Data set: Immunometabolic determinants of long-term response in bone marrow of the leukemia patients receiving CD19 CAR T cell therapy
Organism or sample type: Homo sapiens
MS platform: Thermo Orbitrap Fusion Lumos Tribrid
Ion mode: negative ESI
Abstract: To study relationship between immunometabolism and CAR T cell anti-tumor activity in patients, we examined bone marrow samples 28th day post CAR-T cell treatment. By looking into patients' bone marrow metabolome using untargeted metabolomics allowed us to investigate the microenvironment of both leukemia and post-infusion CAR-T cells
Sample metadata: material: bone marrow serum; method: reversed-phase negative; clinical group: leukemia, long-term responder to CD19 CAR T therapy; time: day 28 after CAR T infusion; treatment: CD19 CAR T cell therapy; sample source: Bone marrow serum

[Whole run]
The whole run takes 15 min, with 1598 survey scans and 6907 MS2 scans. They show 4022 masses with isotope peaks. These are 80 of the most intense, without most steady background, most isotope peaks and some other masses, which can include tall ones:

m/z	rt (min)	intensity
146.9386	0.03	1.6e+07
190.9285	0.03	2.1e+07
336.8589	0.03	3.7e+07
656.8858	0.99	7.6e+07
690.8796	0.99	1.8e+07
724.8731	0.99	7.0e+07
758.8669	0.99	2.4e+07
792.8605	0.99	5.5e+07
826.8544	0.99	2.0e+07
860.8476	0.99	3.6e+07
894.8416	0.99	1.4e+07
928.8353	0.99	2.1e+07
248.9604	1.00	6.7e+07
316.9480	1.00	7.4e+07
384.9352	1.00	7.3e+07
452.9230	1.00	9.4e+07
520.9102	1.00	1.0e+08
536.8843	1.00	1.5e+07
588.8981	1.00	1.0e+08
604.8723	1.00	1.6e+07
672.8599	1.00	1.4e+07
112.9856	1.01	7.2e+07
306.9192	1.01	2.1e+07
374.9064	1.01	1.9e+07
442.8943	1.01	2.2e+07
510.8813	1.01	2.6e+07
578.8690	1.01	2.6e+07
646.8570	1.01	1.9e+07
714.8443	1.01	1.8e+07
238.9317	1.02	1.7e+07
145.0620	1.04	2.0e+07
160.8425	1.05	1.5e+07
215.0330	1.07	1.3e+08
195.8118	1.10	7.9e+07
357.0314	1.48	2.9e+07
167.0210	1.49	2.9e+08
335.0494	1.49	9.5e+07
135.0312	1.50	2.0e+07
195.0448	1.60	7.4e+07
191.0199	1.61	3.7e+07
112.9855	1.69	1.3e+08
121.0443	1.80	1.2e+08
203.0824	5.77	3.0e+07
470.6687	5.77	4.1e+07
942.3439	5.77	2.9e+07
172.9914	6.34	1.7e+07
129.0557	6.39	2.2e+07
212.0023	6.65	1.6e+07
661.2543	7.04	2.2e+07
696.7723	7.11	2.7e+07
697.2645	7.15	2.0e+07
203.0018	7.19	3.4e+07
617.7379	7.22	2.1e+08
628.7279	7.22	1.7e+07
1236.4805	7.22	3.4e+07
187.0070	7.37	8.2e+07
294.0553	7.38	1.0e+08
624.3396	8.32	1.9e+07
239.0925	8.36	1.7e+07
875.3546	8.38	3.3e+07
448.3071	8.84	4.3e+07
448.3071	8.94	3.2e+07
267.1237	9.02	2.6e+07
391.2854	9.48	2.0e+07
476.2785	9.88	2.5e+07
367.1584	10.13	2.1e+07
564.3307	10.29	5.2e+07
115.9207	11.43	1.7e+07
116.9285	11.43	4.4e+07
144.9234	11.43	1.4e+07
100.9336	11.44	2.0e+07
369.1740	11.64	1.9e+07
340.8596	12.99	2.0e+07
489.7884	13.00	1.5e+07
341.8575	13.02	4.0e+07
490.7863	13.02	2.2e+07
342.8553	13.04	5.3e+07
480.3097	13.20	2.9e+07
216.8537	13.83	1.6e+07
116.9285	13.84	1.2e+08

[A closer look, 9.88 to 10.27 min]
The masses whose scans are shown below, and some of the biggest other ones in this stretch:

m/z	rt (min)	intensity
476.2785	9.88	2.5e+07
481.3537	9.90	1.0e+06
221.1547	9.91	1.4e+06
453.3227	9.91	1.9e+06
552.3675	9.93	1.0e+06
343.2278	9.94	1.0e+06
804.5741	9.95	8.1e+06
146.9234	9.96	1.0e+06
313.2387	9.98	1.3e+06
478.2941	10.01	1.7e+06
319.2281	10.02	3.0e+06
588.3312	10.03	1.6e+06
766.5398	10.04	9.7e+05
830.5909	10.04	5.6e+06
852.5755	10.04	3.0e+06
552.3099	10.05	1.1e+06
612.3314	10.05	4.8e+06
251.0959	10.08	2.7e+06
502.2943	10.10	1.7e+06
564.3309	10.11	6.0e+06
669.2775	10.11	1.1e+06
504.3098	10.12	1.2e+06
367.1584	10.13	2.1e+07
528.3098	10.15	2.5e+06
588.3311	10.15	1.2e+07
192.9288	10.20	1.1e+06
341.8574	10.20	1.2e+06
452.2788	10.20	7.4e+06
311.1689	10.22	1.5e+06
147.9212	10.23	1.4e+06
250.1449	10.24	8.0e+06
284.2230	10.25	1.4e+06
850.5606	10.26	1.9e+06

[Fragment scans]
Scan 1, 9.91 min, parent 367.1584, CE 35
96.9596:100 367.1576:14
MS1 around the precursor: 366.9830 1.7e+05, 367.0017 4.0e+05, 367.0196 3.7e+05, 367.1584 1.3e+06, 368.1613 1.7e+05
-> Likely dehydroepiandrosterone sulfate, CC12CCC3C(CC=C4CC(OS(=O)(=O)O)CCC43C)C1CCC2=O or a close isomer (C19H28O5S, [M-H]-). (p = 0.78).
Candidates for C19H28O5S [M-H]-, with the chance of each:
  30% dehydroepiandrosterone sulfate, CC12CCC3C(CC=C4CC(OS(=O)(=O)O)CCC43C)C1CCC2=O
  6% CC1CC2C(CC=C3CC(OS(=O)(=O)O)CCC32C)C2CCC(=O)C12
  64% other
Peak formulas, by exact mass:
  96.9596: HO4S-
  367.1576: C19H27O5S- precursor

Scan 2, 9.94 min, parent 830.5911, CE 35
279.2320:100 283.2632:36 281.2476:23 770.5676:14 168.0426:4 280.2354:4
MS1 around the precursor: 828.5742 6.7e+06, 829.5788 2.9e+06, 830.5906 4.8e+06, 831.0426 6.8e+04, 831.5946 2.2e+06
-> Fragments are those of a phosphatidylcholine. Mass fits PC 36:2, C44H84NO8P, as [M+HCOO]-.
Peak formulas, by exact mass:
  168.0426: C4H11NO4P-
  279.2320: C18H31O2-
  281.2476: C18H33O2-
  283.2632: C18H35O2-
  770.5676: C43H81NO8P-

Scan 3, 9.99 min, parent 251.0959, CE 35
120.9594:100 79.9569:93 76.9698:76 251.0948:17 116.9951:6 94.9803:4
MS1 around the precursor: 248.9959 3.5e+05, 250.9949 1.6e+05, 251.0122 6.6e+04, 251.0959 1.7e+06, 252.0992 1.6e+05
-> [M-H]- of C10H20O5S; a weak lead is 2-octoxy-2-oxoethanesulfonic acid, CCCCCCCCOC(=O)CS(=O)(=O)O or something close to it. (p = 0.50). Likely class: Organic sulfonic acids and derivatives.
Candidates for C10H20O5S [M-H]-, with the chance of each:
  41% 2-octoxy-2-oxoethanesulfonic acid, CCCCCCCCOC(=O)CS(=O)(=O)O
  6% 2-(6-methylheptoxy)-2-oxoethanesulfonic acid, CC(C)CCCCCOC(=O)CS(=O)(=O)O
  5% CCCCC(CC)COC(=O)CS(=O)(=O)O (in silico)
  48% other
Peak formulas, by exact mass:
  76.9698: CHO2S-
  94.9803: CH3O3S-
  120.9594: C2HO4S-
  251.0948: C10H19O5S- precursor

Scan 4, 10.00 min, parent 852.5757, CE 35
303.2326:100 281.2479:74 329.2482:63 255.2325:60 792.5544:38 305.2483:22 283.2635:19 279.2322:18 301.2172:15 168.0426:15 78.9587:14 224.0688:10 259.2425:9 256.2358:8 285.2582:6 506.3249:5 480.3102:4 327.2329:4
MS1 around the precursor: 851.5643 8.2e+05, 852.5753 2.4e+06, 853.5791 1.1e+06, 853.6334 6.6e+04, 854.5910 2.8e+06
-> Appears at about the same time as scan 2, and together they fit one molecule, C44H84NO8P, as [M+HCOO]- there and [M-H+HCOONa]- here. That would make the ion C45H84NNaO10P-.
Peak formulas, by exact mass:
  78.9587: O3P-
  255.2325: C16H31O2-
  259.2425: C19H31-
  279.2322: C18H31O2-
  281.2479: C18H33O2-
  283.2635: C18H35O2-
  285.2582: C21H33-

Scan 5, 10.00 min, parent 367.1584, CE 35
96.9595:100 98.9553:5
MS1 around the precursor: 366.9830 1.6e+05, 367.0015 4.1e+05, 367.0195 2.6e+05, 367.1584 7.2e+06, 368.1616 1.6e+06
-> Likely dehydroepiandrosterone sulfate, CC12CCC3C(CC=C4CC(OS(=O)(=O)O)CCC43C)C1CCC2=O (C19H28O5S, [M-H]-). (p = 0.72). Likely class: Steroids and steroid derivatives.
Candidates for C19H28O5S [M-H]-, with the chance of each:
  72% dehydroepiandrosterone sulfate, CC12CCC3C(CC=C4CC(OS(=O)(=O)O)CCC43C)C1CCC2=O
  5% CC1CC2C(CC=C3CC(OS(=O)(=O)O)CCC32C)C2CCC(=O)C12
  23% other
Peak formulas, by exact mass:
  96.9595: HO4S- hydrogen sulfate

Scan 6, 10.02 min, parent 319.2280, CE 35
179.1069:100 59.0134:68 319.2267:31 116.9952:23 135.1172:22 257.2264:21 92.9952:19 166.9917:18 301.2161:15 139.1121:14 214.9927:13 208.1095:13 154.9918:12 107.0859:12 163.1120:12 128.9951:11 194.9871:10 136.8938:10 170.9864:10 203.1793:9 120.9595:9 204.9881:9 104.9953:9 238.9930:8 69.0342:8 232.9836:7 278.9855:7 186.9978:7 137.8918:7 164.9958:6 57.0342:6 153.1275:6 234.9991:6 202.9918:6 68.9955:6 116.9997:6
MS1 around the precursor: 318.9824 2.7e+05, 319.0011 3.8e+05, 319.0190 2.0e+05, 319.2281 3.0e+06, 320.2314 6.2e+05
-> A weak lead: FA 20:4;O, C20H32O3, [M-H]-. (p = 0.52).
Peak formulas, by exact mass:
  57.0342: C3H5O-
  59.0134: C2H3O2-
  69.0342: C4H5O-
  107.0859: C8H11-
  135.1172: C10H15-
  139.1121: C9H15O-
  153.1275: C10H17O-
  163.1120: C11H15O-
  179.1069: C11H15O2-
  203.1793: C15H23-
  208.1095: C12H16O3-•
  257.2264: C19H29-
  301.2161: C20H29O2-
  319.2267: C20H31O3- precursor

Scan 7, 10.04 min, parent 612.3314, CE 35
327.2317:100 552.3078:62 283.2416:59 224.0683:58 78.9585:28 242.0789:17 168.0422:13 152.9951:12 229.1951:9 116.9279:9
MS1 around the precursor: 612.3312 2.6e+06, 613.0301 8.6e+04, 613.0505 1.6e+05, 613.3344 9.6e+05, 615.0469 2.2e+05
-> Lipid: LPC 22:6 (C30H50NO7P, [M+HCOO]-).
Peak formulas, by exact mass:
  78.9585: O3P-
  152.9951: C3H6O5P-
  168.0422: C4H11NO4P-
  224.0683: C7H15NO5P-
  229.1951: C17H25-
  242.0789: C7H17NO6P-
  283.2416: C21H31-
  327.2317: C22H31O2-
  552.3078: C29H47NO7P-

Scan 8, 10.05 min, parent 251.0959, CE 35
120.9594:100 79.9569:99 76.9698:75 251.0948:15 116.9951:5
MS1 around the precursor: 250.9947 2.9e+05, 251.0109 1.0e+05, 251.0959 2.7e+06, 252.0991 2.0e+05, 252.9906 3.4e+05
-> [M-H]- of C10H20O5S; a weak lead is 2-octoxy-2-oxoethanesulfonic acid, CCCCCCCCOC(=O)CS(=O)(=O)O or something close to it. (p = 0.50).
Candidates for C10H20O5S [M-H]-, with the chance of each:
  41% 2-octoxy-2-oxoethanesulfonic acid, CCCCCCCCOC(=O)CS(=O)(=O)O
  6% 2-(6-methylheptoxy)-2-oxoethanesulfonic acid, CC(C)CCCCCOC(=O)CS(=O)(=O)O
  5% CCCCC(CC)COC(=O)CS(=O)(=O)O (in silico)
  48% other
Peak formulas, by exact mass:
  76.9698: CHO2S-
  120.9594: C2HO4S-
  251.0948: C10H19O5S- precursor

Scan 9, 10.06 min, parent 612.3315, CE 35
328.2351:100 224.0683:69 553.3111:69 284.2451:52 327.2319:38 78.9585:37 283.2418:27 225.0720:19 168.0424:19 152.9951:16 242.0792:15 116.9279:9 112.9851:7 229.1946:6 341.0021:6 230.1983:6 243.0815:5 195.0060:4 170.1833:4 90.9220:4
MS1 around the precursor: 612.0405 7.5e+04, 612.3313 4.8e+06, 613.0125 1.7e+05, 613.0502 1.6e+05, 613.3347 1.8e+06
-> Tentative composition C31H51NO9P-.

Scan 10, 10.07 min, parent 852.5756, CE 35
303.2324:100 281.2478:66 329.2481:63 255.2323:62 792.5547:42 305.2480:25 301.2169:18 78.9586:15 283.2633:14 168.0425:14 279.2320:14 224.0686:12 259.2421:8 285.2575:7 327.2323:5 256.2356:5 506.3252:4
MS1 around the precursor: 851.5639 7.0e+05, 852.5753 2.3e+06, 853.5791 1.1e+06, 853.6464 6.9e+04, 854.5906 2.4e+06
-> Appears at about the same time as scan 2, and the two masses fit one molecule, C44H84NO8P, as [M+HCOO]- there and [M-H+HCOONa]- here. The ion is then C45H84NNaO10P-.
Peak formulas, by exact mass:
  78.9586: O3P-
  255.2323: C16H31O2-
  259.2421: C19H31-
  279.2320: C18H31O2-
  281.2478: C18H33O2-
  283.2633: C18H35O2-
  285.2575: C21H33-

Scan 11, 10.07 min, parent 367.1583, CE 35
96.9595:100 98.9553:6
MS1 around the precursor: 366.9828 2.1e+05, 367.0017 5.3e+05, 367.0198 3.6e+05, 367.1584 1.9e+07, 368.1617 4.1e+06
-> Likely dehydroepiandrosterone sulfate, CC12CCC3C(CC=C4CC(OS(=O)(=O)O)CCC43C)C1CCC2=O (C19H28O5S, [M-H]-). (p = 0.72). Likely class: Steroids and steroid derivatives.
Candidates for C19H28O5S [M-H]-, with the chance of each:
  72% dehydroepiandrosterone sulfate, CC12CCC3C(CC=C4CC(OS(=O)(=O)O)CCC43C)C1CCC2=O
  5% CC1CC2C(CC=C3CC(OS(=O)(=O)O)CCC32C)C2CCC(=O)C12
  23% other
Peak formulas, by exact mass:
  96.9595: HO4S- hydrogen sulfate

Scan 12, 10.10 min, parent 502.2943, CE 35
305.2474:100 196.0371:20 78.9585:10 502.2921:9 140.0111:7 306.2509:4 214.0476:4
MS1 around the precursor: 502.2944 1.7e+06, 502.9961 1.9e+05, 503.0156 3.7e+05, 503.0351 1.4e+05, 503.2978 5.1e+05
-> [M-H]- of LPE 20:3, C25H46NO7P (rule-based lipid annotation).
Peak formulas, by exact mass:
  78.9585: O3P-
  140.0111: C2H7NO4P-
  196.0371: C5H11NO5P-
  214.0476: C5H13NO6P-
  305.2474: C20H33O2-
  502.2921: C25H45NO7P- precursor

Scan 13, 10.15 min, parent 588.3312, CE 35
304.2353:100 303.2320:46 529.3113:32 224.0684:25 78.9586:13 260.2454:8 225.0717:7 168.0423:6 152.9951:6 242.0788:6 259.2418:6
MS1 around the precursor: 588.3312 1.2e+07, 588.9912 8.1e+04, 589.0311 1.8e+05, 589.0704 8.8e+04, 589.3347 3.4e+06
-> Tentative composition C29H51NO9P-.

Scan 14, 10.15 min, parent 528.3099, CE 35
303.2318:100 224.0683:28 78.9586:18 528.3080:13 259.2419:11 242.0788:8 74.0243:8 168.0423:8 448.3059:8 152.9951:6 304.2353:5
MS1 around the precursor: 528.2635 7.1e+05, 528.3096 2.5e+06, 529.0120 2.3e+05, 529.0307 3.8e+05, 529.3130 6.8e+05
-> Composition C27H47NO7P-; not identified further. (p = 1.00). Likely class: Glycerophospholipids.
Peak formulas, by exact mass:
  74.0243: C2H4NO2-
  78.9586: O3P-
  152.9951: C3H6O5P-
  168.0423: C4H11NO4P-
  224.0683: C7H15NO5P-
  242.0788: C7H17NO6P-
  259.2419: C19H31-
  303.2318: C20H31O2-
  528.3080: C27H47NO7P- precursor

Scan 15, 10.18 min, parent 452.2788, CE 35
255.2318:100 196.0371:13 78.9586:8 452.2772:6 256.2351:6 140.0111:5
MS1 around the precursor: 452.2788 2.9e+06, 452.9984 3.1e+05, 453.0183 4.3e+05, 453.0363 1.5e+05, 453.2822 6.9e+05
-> Level 3: LPE 16:0 | C21H44NO7P | [M-H]-.
Peak formulas, by exact mass:
  78.9586: O3P-
  140.0111: C2H7NO4P-
  196.0371: C5H11NO5P-
  255.2318: C16H31O2-
  452.2772: C21H43NO7P- precursor

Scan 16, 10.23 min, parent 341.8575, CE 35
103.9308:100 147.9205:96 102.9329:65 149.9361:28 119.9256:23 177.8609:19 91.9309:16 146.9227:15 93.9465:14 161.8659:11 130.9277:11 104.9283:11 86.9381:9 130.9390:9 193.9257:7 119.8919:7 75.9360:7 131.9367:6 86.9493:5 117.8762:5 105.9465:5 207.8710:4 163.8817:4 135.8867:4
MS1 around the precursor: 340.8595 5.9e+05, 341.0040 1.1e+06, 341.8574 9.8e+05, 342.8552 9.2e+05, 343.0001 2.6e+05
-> Reads as inorganic or metal-containing ion. (p = 0.80)

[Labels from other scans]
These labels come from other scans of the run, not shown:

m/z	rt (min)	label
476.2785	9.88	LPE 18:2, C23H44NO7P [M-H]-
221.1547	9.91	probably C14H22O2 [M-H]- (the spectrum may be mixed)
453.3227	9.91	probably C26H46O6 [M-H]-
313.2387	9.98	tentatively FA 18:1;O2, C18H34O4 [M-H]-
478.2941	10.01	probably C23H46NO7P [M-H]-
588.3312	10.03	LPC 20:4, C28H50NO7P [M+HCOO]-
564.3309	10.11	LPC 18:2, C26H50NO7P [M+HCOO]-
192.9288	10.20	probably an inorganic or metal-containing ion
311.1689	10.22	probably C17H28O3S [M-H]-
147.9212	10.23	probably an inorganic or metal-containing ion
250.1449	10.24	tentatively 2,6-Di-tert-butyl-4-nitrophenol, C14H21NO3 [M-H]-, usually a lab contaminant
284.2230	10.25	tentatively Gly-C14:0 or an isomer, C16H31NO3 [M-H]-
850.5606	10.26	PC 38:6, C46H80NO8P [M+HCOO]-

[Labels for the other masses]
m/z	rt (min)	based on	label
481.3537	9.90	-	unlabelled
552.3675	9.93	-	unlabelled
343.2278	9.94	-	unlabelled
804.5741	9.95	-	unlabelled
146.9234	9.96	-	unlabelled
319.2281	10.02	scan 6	tentatively FA 20:4;O, C20H32O3 [M-H]-
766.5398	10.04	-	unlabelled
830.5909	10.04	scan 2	PC 36:2, C44H84NO8P [M+HCOO]-
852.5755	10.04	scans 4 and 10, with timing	probably [M-H+HCOONa]- of the molecule that gives 830.5909 (PC 36:2)
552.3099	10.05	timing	probably an in-source fragment of the molecule that gives 612.3314 (LPC 22:6)
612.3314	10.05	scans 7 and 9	LPC 22:6, C30H50NO7P [M+HCOO]-
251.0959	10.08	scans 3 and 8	tentatively 2-octoxy-2-oxoethanesulfonic acid or an isomer, C10H20O5S [M-H]-, usually a lab contaminant
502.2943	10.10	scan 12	LPE 20:3, C25H46NO7P [M-H]-
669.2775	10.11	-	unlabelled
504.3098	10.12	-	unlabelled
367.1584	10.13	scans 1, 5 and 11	likely dehydroepiandrosterone sulfate or an isomer, C19H28O5S [M-H]-
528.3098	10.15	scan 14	C27H47NO7P-
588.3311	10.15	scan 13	tentatively C29H51NO9P-
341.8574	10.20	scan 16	probably an inorganic or metal-containing ion
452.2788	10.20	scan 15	LPE 16:0, C21H44NO7P [M-H]-

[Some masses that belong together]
- At 10.04 min, 2 masses probably come from one molecule, PC 36:2 (C44H84NO8P): 830.5909 [M+HCOO]- and 852.5755 [M-H+HCOONa]-.
- At 10.05 min, 2 masses probably come from one molecule, LPC 22:6 (C30H50NO7P): 612.3314 [M+HCOO]- and 552.3099 fragment.